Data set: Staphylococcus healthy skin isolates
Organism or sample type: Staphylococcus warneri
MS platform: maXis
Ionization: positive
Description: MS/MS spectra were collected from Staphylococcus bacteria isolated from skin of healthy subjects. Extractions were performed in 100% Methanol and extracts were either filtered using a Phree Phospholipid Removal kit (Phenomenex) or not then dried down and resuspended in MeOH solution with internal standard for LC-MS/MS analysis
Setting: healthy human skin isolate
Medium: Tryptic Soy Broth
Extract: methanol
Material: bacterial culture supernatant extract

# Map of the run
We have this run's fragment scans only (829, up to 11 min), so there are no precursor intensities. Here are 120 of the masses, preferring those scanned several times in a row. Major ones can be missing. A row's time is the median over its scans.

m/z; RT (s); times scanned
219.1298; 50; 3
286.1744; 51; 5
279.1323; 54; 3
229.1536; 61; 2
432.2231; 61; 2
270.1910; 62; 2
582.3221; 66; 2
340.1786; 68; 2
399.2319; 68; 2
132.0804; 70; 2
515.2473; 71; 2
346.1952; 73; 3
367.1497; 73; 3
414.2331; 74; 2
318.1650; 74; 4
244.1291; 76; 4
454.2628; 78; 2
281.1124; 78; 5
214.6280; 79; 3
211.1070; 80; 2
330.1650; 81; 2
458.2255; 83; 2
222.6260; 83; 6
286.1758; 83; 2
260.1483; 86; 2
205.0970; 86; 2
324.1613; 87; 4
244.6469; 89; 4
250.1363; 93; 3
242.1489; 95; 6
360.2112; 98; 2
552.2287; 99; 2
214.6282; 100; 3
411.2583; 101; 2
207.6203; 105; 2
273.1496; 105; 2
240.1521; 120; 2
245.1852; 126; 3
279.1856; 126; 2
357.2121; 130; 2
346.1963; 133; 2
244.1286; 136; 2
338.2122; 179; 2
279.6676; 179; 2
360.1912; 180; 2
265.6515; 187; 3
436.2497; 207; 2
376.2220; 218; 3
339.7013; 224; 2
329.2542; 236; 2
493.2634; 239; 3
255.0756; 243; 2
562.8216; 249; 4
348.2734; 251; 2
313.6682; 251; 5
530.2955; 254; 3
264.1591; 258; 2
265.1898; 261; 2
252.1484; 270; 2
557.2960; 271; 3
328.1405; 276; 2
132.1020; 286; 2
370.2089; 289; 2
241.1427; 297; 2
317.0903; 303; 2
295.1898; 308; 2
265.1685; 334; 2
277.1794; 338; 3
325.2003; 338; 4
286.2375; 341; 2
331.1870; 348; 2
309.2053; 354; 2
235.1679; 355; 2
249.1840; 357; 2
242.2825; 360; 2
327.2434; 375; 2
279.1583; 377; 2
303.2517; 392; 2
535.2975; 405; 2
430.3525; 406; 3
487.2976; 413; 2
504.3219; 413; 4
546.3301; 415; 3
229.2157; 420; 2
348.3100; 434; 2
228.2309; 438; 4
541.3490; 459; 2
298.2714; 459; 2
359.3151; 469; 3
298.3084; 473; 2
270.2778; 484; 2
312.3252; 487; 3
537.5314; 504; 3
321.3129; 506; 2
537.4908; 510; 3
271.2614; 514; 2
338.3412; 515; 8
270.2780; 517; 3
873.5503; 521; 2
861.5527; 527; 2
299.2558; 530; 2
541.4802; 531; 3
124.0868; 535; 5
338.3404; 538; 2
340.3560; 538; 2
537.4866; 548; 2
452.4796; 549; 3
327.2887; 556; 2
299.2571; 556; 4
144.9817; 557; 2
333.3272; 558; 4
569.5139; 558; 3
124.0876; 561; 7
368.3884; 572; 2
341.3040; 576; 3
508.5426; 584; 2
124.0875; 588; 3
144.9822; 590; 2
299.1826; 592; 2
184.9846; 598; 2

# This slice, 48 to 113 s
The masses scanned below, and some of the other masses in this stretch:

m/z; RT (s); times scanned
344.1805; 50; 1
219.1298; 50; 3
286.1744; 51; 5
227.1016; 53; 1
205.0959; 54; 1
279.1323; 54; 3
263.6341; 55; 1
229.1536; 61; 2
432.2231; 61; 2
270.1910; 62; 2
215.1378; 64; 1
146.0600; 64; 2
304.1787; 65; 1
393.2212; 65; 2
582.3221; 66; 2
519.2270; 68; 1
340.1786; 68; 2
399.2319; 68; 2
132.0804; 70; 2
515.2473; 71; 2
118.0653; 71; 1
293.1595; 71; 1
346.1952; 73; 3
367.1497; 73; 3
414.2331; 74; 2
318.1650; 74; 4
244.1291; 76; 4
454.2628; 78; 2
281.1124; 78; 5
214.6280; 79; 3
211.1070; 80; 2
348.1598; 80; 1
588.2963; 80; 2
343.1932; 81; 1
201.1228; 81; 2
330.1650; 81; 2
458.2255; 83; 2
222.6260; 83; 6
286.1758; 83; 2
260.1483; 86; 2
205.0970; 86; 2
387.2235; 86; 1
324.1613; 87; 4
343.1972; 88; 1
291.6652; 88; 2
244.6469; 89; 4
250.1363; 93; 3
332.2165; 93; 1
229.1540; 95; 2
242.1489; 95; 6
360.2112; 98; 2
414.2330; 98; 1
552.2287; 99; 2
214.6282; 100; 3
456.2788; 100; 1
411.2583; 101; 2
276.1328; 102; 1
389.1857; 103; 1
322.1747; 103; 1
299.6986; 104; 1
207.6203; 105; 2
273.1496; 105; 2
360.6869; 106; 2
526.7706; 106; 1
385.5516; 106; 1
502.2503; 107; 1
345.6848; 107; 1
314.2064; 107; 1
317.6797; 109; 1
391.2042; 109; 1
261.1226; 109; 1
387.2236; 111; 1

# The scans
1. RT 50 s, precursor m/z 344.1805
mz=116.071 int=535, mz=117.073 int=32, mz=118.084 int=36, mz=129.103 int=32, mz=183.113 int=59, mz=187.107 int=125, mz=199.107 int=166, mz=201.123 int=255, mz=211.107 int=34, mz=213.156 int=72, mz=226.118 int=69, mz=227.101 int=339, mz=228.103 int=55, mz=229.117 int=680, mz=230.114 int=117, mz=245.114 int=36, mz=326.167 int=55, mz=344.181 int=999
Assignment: [M+H]+ of C15H25N3O6; a weak lead is Val-Glu-Pro, CC(C)C(N)C(=O)NC(CCC(=O)O)C(=O)N1CCCC1C(=O)O or something close to it. Class: Carboxylic acids and derivatives.
Peak formulas, by exact mass: 116.071: C5H10NO2+; 129.103: C6H13N2O+; 183.113: C9H15N2O2+; 187.107: C8H15N2O3+; 199.107: C9H15N2O3+; 201.123: C9H17N2O3+; 211.107: C10H15N2O3+; 226.118: C10H16N3O3+; 227.101: C10H15N2O4+; 229.117: C10H17N2O4+; 230.114: C9H16N3O4+; 245.114: C10H17N2O5+ (C5H9NO lost); 326.167: C15H24N3O5+ (H2O lost); 344.181: C15H26N3O6+ (precursor)

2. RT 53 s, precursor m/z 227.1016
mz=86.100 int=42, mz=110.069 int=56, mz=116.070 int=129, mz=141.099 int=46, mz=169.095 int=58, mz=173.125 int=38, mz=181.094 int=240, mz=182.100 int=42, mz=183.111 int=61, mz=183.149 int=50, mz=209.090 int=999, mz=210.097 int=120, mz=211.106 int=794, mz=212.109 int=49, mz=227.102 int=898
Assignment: Tentative composition C10H15N2O4+. May be an in-source fragment.

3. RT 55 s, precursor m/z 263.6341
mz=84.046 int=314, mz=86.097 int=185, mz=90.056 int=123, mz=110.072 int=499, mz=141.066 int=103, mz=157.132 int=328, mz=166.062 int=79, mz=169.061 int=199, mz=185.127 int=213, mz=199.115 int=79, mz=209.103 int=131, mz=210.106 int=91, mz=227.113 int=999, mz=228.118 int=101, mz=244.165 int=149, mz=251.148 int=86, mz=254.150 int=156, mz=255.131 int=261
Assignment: Formula: undetermined. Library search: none.

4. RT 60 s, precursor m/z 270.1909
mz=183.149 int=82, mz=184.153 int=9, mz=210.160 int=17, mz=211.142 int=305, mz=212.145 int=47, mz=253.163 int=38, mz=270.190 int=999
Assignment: [M+H]+ of C12H23N5O2; a weak lead is cyclo(L-Leu-Arg), CC(C)CC1NC(=O)C(CCCNC(=N)N)NC1=O or something close to it. Class: Carboxylic acids and derivatives.
Peak formulas, by exact mass: 183.149: C10H19N2O+ (C2H5N3O lost); 210.160: C11H20N3O+ (CH4N2O lost); 253.163: C12H21N4O2+ (NH3 lost); 270.190: C12H24N5O2+ (precursor)
Possible structures for C12H23N5O2 [M+H]+ (probability): 36% cyclo(L-Leu-Arg), CC(C)CC1NC(=O)C(CCCNC(=N)N)NC1=O; 8% CCC(C)C1NC(=O)C(CCCNC(=N)N)NC1=O (in silico); 56% not listed

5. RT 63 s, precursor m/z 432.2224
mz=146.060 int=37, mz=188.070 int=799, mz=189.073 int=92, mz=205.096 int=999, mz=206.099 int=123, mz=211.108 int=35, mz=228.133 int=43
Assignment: [M+H]+ of C21H29N5O5; a weak lead is CC(C)CC(NC(=O)C(N)CC(N)=O)C(=O)NC(Cc1c[nH]c2ccccc12)C(=O)O or something close to it. Class: Polypeptides.
Peak formulas, by exact mass: 188.070: C11H10NO2+; 205.096: C11H13N2O2+; 228.133: C10H18N3O3+
Possible structures for C21H29N5O5 [M+H]+ (probability): 23% CC(C)CC(NC(=O)C(N)CC(N)=O)C(=O)NC(Cc1c[nH]c2ccccc12)C(=O)O; 7% CCC(C)C(NC(=O)C(N)CC(N)=O)C(=O)NC(Cc1c[nH]c2ccccc12)C(=O)O; 70% not listed

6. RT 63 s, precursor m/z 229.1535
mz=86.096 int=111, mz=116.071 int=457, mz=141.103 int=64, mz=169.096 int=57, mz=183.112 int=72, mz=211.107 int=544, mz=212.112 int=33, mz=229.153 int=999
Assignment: The ion is C11H21N2O3+. May be an in-source fragment.
Peak formulas, by exact mass: 86.096: C5H12N+; 116.071: C5H10NO2+; 141.103: C7H13N2O+ (C4H8O2 lost); 169.096: C8H13N2O2+ (C3H8O lost); 183.112: C9H15N2O2+ (C2H6O lost); 229.153: C11H21N2O3+ (precursor)

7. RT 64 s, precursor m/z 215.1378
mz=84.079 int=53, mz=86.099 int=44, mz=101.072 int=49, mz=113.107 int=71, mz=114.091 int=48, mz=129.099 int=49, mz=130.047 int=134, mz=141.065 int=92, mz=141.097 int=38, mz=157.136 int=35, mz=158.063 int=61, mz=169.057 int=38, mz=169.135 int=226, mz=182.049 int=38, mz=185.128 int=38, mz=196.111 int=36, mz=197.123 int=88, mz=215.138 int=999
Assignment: C10H19N2O3+; most likely C10H18N2O3 as [M+H]+. No structure assigned.

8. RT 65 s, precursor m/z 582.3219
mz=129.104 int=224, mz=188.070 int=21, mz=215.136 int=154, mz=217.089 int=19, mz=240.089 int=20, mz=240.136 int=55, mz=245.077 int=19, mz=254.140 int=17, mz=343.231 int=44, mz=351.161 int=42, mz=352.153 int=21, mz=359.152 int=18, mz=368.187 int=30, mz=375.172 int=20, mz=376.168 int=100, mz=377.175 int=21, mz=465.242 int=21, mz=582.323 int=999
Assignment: C26H44N7O8+; most likely C26H43N7O8 as [M+H]+. No structure assigned.
Peak formulas, by exact mass: 129.104: C6H13N2O+; 188.070: C11H10NO2+; 240.089: C12H10N5O+; 351.161: C11H23N6O7+; 352.153: C16H22N3O6+; 368.187: C11H26N7O7+; 582.323: C26H44N7O8+ (precursor)
Possible structures for C26H43N7O8 [M+H]+ (probability): 15% CC(C)C(NC(=O)C1CCCN1C(=O)C(CCCCN)NC(=O)C(CCC(N)=O)NC(=O)C1CCC(=O)N1)C(=O)O (in silico); 85% not listed

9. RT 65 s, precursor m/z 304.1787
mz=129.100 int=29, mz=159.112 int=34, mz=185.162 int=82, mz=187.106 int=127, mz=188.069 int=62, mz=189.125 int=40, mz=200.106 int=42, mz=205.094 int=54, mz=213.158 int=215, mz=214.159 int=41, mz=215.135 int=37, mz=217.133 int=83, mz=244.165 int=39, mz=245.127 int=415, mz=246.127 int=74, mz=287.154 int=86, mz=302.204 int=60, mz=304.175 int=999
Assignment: [M+H]+ of C15H21N5O2; a weak lead is N=C(N)NCCCC1NC(=O)C(Cc2ccccc2)NC1=O or something close to it.
Peak formulas, by exact mass: 159.112: C7H15N2O2+; 200.106: C13H14NO+; 217.133: C13H17N2O+ (C2H5N3O lost); 245.127: C14H17N2O2+ (CH5N3 lost); 304.175: C15H22N5O2+ (precursor)

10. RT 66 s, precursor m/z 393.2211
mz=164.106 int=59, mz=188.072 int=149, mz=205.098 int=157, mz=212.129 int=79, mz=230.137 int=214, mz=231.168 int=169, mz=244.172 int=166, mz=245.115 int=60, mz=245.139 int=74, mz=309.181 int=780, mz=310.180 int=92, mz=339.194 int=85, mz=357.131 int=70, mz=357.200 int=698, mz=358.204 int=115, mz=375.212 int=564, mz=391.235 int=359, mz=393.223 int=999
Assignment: Tentative composition C17H33N2O8+.
Peak formulas, by exact mass: 164.106: C10H14NO+; 188.072: C11H10NO2+; 205.098: C11H13N2O2+; 212.129: C11H18NO3+; 230.137: C11H20NO4+; 231.168: C11H23N2O3+; 244.172: C16H22NO+; 245.139: C12H21O5+; 309.181: C16H25N2O4+; 339.194: C17H27N2O5+ (3 H2O lost); 357.200: C17H29N2O6+ (2 H2O lost); 375.212: C17H31N2O7+ (H2O lost); 393.223: C17H33N2O8+ (precursor)

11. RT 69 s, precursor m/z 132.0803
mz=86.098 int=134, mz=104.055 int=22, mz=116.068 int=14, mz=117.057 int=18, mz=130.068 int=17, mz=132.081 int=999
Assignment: The ion is C9H10N+. A better scan would help confirm this.

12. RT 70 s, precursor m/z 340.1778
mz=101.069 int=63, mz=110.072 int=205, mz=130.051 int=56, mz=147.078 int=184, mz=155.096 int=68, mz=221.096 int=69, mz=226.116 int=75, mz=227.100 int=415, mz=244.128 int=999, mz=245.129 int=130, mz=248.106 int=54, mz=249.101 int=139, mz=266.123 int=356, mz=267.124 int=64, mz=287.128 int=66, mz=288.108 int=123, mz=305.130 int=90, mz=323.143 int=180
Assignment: Tentative composition C18H22N5O2+. A better scan would help confirm this. Some main peaks are unassigned, so the spectrum may be mixed.

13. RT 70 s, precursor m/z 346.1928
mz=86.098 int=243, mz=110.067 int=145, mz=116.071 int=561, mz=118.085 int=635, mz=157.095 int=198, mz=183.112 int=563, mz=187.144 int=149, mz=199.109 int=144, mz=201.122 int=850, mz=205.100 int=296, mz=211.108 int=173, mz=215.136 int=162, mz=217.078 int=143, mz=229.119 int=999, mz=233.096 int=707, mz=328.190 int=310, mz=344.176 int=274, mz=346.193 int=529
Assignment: [M+H]+ of C15H27N3O6; a weak lead is Glu-Val-Val, CC(C)C(NC(=O)C(NC(=O)C(N)CCC(=O)O)C(C)C)C(=O)O or something close to it.
Peak formulas, by exact mass: 86.098: C5H12N+; 116.071: C5H10NO2+; 118.085: C5H12NO2+; 157.095: C7H13N2O2+; 183.112: C9H15N2O2+; 187.144: C9H19N2O2+; 199.109: C9H15N2O3+; 201.122: C9H17N2O3+; 211.108: C10H15N2O3+; 229.119: C10H17N2O4+; 328.190: C15H26N3O5+ (H2O lost); 346.193: C15H28N3O6+ (precursor)
Possible structures for C15H27N3O6 [M+H]+ (probability): 36% Glu-Val-Val, CC(C)C(NC(=O)C(NC(=O)C(N)CCC(=O)O)C(C)C)C(=O)O; 64% not listed

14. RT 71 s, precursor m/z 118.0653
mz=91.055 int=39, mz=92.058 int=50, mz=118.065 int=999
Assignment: The ion is C8H8N+. A better scan would help confirm this.

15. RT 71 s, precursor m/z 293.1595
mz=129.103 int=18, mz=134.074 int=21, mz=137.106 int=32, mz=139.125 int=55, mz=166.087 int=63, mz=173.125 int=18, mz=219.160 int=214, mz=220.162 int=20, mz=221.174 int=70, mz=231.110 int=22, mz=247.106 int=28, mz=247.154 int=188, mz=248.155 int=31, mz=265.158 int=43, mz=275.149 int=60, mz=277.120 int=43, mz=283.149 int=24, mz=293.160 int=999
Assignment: Tentative composition C14H21N4O3+.
Peak formulas, by exact mass: 129.103: C6H13N2O+; 137.106: C8H13N2+; 166.087: C9H12NO2+; 219.160: C12H19N4+ (C2H2O3 lost); 221.174: C12H21N4+ (C2O3 lost); 231.110: C13H15N2O2+ (CH6N2O lost); 247.106: C13H15N2O3+ (CH6N2 lost); 247.154: C13H19N4O+ (CH2O2 lost); 275.149: C14H19N4O2+ (H2O lost)

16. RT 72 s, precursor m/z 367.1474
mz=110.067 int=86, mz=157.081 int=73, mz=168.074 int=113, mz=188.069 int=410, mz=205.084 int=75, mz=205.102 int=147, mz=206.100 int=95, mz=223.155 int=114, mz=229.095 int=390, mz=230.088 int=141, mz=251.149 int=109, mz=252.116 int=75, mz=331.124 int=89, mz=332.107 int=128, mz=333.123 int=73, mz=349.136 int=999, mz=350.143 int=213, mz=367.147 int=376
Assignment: C17H23N2O7+; most likely C17H22N2O7 as [M+H]+. No structure assigned. A better scan would help confirm this.
Peak formulas, by exact mass: 188.069: C11H10NO2+; 205.102: C16H13+; 206.100: C8H16NO5+; 229.095: C13H13N2O2+; 349.136: C17H21N2O6+ (H2O lost); 367.147: C17H23N2O7+ (precursor)

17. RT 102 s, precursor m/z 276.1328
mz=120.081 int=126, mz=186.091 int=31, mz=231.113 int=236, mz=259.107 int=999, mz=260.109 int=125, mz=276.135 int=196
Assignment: [M+H]+ of C14H17N3O3; a weak lead is Cyclo(S-Phe-S-Gln), NC(=O)CCC1NC(=O)C(Cc2ccccc2)NC1=O or something close to it. Class: Carboxylic acids and derivatives.
Peak formulas, by exact mass: 120.081: C8H10N+; 231.113: C13H15N2O2+ (CH3NO lost); 259.107: C14H15N2O3+ (NH3 lost); 276.135: C14H18N3O3+ (precursor)

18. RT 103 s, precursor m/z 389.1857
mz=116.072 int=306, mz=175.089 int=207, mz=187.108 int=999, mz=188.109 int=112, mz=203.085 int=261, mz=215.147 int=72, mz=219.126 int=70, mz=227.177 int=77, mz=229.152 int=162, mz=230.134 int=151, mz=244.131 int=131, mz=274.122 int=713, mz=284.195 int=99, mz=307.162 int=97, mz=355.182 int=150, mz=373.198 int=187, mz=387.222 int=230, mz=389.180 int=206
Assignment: C16H29N4O5S+; most likely C16H28N4O5S as [M+H]+. No structure assigned. Class: Polypeptides.
Peak formulas, by exact mass: 116.072: C5H10NO2+; 175.089: C7H15N2OS+; 187.108: C8H15N2O3+; 215.147: C12H23OS+; 227.177: C12H23N2O2+; 229.152: C11H21N2O3+; 230.134: C10H20N3OS+; 274.122: C11H20N3O3S+; 284.195: C14H26N3O3+; 389.180: C16H29N4O5S+ (precursor)
Possible structures for C16H28N4O5S [M+H]+ (probability): 8% CSCCC(NC(=O)C(C)N)C(=O)NC(C)C(=O)N1CCCC1C(=O)O (in silico); 3% CSCCC(N)C(=O)NC(C)C(=O)NC(C)C(=O)N1CCCC1C(=O)O (in silico); 89% not listed

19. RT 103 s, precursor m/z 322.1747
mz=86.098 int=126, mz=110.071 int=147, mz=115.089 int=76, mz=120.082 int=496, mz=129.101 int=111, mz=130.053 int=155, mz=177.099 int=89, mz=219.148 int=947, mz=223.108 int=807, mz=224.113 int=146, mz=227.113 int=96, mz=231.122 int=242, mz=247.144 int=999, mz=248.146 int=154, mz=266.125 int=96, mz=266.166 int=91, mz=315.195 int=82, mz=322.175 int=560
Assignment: Tentative composition C16H24N3O4+.
Peak formulas, by exact mass: 110.071: C5H8N3+; 120.082: C8H10N+; 129.101: C6H13N2O+; 219.148: C13H19N2O+; 223.108: C11H15N2O3+ (C5H9NO lost); 247.144: C14H19N2O2+ (C2H5NO2 lost); 322.175: C16H24N3O4+ (precursor)
Possible structures for C16H23N3O4 [M+H]+ (probability): 20% Val-Phe-Gly, CC(C)C(N)C(=O)NC(Cc1ccccc1)C(=O)NCC(=O)O; 16% Phe-Val-Gly, CC(C)C(NC(=O)C(N)Cc1ccccc1)C(=O)NCC(=O)O; 5% CCCC(N)C(=O)NC(Cc1ccccc1)C(=O)NCC(=O)O (in silico); 59% not listed

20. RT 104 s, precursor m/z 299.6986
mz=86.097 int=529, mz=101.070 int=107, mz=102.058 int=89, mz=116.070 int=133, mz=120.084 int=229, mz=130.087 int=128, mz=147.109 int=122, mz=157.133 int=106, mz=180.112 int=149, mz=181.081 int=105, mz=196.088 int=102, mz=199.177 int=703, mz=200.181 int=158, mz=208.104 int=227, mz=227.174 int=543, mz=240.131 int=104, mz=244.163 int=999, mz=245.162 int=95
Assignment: Fragments with one fitting formula: 86.097 C5H12N+. Possible markers: 86.097 (leucine or isoleucine immonium). Formula: undetermined. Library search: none.

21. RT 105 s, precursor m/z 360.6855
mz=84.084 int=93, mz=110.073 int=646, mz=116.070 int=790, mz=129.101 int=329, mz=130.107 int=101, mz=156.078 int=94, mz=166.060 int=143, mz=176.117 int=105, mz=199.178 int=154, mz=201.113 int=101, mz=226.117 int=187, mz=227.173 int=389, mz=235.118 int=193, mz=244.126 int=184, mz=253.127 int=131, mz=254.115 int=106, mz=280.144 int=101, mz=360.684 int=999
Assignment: Fragments with one fitting formula: 116.070 C5H10NO2+. Formula: undetermined. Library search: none.

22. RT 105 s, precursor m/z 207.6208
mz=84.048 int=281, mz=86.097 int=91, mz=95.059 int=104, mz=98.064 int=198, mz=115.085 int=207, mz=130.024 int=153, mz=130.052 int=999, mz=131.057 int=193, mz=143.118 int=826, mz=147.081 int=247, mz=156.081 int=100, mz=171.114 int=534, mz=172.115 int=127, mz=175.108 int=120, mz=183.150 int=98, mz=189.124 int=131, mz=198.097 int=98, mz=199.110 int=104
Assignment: Formula: undetermined. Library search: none.

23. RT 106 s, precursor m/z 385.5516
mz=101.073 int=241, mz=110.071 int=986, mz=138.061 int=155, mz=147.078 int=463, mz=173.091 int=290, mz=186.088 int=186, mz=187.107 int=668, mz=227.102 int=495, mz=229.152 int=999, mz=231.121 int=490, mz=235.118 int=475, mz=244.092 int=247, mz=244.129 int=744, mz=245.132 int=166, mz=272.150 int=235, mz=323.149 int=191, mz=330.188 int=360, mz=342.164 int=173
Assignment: Formula: undetermined. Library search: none.

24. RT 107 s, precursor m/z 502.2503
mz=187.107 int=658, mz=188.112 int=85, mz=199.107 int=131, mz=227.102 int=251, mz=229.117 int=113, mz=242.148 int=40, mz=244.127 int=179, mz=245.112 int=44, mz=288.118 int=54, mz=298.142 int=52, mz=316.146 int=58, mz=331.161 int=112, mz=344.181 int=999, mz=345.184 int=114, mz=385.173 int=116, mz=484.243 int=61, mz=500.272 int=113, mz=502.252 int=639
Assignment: Formula: undetermined. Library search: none.

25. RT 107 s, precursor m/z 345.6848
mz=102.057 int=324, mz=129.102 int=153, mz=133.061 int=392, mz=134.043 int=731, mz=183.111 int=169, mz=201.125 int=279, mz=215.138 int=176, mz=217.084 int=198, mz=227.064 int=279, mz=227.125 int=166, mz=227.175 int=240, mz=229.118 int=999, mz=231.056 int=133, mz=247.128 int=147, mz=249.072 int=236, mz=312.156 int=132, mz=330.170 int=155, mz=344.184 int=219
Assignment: Fragments with one fitting formula: 102.057 C4H8NO2+. Formula: undetermined. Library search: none.

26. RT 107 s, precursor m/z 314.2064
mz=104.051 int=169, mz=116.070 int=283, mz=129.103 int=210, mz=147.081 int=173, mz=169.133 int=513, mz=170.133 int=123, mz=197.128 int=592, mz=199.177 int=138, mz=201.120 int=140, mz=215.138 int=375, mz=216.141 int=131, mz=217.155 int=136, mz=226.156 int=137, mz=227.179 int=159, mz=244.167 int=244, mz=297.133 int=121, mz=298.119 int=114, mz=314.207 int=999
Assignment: Tentative composition C15H28N3O4+.
Peak formulas, by exact mass: 104.051: C7H6N+; 116.070: C5H10NO2+; 129.103: C6H13N2O+; 147.081: C10H11O+; 169.133: C9H17N2O+; 197.128: C10H17N2O2+; 215.138: C10H19N2O3+ (C5H9NO lost); 217.155: C10H21N2O3+ (C5H7NO lost); 226.156: C11H20N3O2+ (C4H8O2 lost); 244.167: C11H22N3O3+ (C4H6O lost); 314.207: C15H28N3O4+ (precursor)
Possible structures for C15H27N3O4 [M+H]+ (probability): 15% Pro-Val-Val, CC(C)C(NC(=O)C(NC(=O)C1CCCN1)C(C)C)C(=O)O; 12% Val-Pro-Val, CC(C)C(N)C(=O)N1CCCC1C(=O)NC(C(=O)O)C(C)C; 73% not listed

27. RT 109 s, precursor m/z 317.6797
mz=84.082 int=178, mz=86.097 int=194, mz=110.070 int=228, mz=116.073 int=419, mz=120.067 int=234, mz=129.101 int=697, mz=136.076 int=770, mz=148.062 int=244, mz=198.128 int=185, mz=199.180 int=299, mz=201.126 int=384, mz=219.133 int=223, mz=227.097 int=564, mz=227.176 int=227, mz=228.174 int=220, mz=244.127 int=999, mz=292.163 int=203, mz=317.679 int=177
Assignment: Fragments with one fitting formula: 86.097 C5H12N+, 84.082 C5H10N+. Possible markers: 86.097 (leucine or isoleucine immonium), 84.082 (lysine or pipecolate immonium). Formula: undetermined. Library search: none.

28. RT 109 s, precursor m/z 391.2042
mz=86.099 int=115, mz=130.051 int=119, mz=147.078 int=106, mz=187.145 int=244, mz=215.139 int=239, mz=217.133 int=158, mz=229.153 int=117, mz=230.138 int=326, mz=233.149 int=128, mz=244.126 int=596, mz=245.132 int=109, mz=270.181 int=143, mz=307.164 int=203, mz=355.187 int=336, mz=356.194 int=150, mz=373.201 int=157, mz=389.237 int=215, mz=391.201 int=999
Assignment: Neutral losses: C6H10O5 to 229.153. Formula: undetermined. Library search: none.

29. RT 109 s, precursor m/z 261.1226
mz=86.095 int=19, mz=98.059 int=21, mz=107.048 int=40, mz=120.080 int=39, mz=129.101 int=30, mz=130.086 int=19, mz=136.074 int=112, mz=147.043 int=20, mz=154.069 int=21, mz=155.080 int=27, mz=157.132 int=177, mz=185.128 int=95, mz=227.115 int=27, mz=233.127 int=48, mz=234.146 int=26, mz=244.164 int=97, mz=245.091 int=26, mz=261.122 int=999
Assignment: The ion is C14H17N2O3+.

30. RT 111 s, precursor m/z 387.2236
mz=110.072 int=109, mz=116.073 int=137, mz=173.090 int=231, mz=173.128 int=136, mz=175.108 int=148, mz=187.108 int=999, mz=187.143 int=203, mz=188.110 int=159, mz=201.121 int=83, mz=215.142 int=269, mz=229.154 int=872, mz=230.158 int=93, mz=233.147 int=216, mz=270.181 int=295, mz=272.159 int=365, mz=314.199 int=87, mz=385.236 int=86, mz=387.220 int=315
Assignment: C17H31N4O6+; most likely C17H30N4O6 as [M+H]+. No structure assigned.
Peak formulas, by exact mass: 110.072: C5H8N3+; 173.090: C7H13N2O3+; 173.128: C8H17N2O2+; 175.108: C7H15N2O3+; 187.108: C8H15N2O3+; 187.143: C9H19N2O2+; 215.142: C15H19O+; 229.154: C11H21N2O3+; 233.147: C10H21N2O4+; 270.181: C13H24N3O3+; 272.159: C12H22N3O4+; 314.199: C16H28NO5+ (CH3N3O lost); 387.220: C17H31N4O6+ (precursor)

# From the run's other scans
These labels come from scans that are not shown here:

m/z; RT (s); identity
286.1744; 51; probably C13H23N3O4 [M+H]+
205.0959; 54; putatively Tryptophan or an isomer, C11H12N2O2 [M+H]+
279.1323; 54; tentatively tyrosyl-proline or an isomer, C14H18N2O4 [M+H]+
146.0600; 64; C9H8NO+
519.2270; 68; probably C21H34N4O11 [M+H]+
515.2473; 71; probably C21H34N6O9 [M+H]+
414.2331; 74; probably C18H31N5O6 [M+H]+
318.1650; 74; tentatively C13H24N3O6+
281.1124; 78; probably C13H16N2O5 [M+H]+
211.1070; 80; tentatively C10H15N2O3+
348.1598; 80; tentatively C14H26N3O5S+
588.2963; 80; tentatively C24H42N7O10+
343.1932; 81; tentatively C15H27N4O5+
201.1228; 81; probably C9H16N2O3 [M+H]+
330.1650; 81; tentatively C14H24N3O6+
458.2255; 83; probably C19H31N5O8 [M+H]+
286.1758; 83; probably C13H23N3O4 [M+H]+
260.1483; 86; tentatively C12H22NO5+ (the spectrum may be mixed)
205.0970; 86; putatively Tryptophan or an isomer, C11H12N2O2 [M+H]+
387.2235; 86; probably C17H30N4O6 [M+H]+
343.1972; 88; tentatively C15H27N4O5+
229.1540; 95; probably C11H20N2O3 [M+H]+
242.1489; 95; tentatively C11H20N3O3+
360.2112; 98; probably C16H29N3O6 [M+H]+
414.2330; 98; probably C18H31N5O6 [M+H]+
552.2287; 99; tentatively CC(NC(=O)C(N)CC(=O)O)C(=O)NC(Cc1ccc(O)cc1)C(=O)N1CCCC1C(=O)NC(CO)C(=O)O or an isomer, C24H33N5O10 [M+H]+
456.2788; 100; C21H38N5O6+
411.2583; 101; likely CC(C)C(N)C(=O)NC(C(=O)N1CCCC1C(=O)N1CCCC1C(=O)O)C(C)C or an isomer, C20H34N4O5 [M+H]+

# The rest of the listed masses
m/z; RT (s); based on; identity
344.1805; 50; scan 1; tentatively Val-Glu-Pro or an isomer, C15H25N3O6 [M+H]+
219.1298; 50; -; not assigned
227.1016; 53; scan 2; tentatively C10H15N2O4+
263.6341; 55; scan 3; not assigned
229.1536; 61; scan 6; C11H21N2O3+
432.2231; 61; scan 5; tentatively CC(C)CC(NC(=O)C(N)CC(N)=O)C(=O)NC(Cc1c[nH]c2ccccc12)C(=O)O or an isomer, C21H29N5O5 [M+H]+
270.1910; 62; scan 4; tentatively cyclo(L-Leu-Arg) or an isomer, C12H23N5O2 [M+H]+
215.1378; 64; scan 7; probably C10H18N2O3 [M+H]+
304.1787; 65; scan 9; tentatively N=C(N)NCCCC1NC(=O)C(Cc2ccccc2)NC1=O or an isomer, C15H21N5O2 [M+H]+
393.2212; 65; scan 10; tentatively C17H33N2O8+
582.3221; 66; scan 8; probably C26H43N7O8 [M+H]+
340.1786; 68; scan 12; tentatively C18H22N5O2+ (the spectrum may be mixed)
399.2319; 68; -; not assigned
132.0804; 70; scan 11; probably C9H10N+
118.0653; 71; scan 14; probably C8H8N+
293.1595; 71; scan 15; tentatively C14H21N4O3+
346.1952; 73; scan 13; tentatively Glu-Val-Val or an isomer, C15H27N3O6 [M+H]+
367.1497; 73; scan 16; probably C17H22N2O7 [M+H]+
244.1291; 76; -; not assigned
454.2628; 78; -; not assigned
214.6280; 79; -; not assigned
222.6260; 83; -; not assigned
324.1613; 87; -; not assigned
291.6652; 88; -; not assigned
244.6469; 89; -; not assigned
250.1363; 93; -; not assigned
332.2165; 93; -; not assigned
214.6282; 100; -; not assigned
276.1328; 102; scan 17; tentatively Cyclo(S-Phe-S-Gln) or an isomer, C14H17N3O3 [M+H]+
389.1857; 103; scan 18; probably C16H28N4O5S [M+H]+
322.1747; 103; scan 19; tentatively C16H24N3O4+
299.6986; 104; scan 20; not assigned
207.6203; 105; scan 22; not assigned
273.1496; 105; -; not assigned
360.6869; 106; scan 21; not assigned
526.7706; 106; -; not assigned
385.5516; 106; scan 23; not assigned
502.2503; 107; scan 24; not assigned
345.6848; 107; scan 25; not assigned
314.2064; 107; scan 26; tentatively C15H28N3O4+
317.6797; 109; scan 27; not assigned
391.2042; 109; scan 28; not assigned
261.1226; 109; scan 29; probably C14H17N2O3+
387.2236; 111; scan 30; probably C17H30N4O6 [M+H]+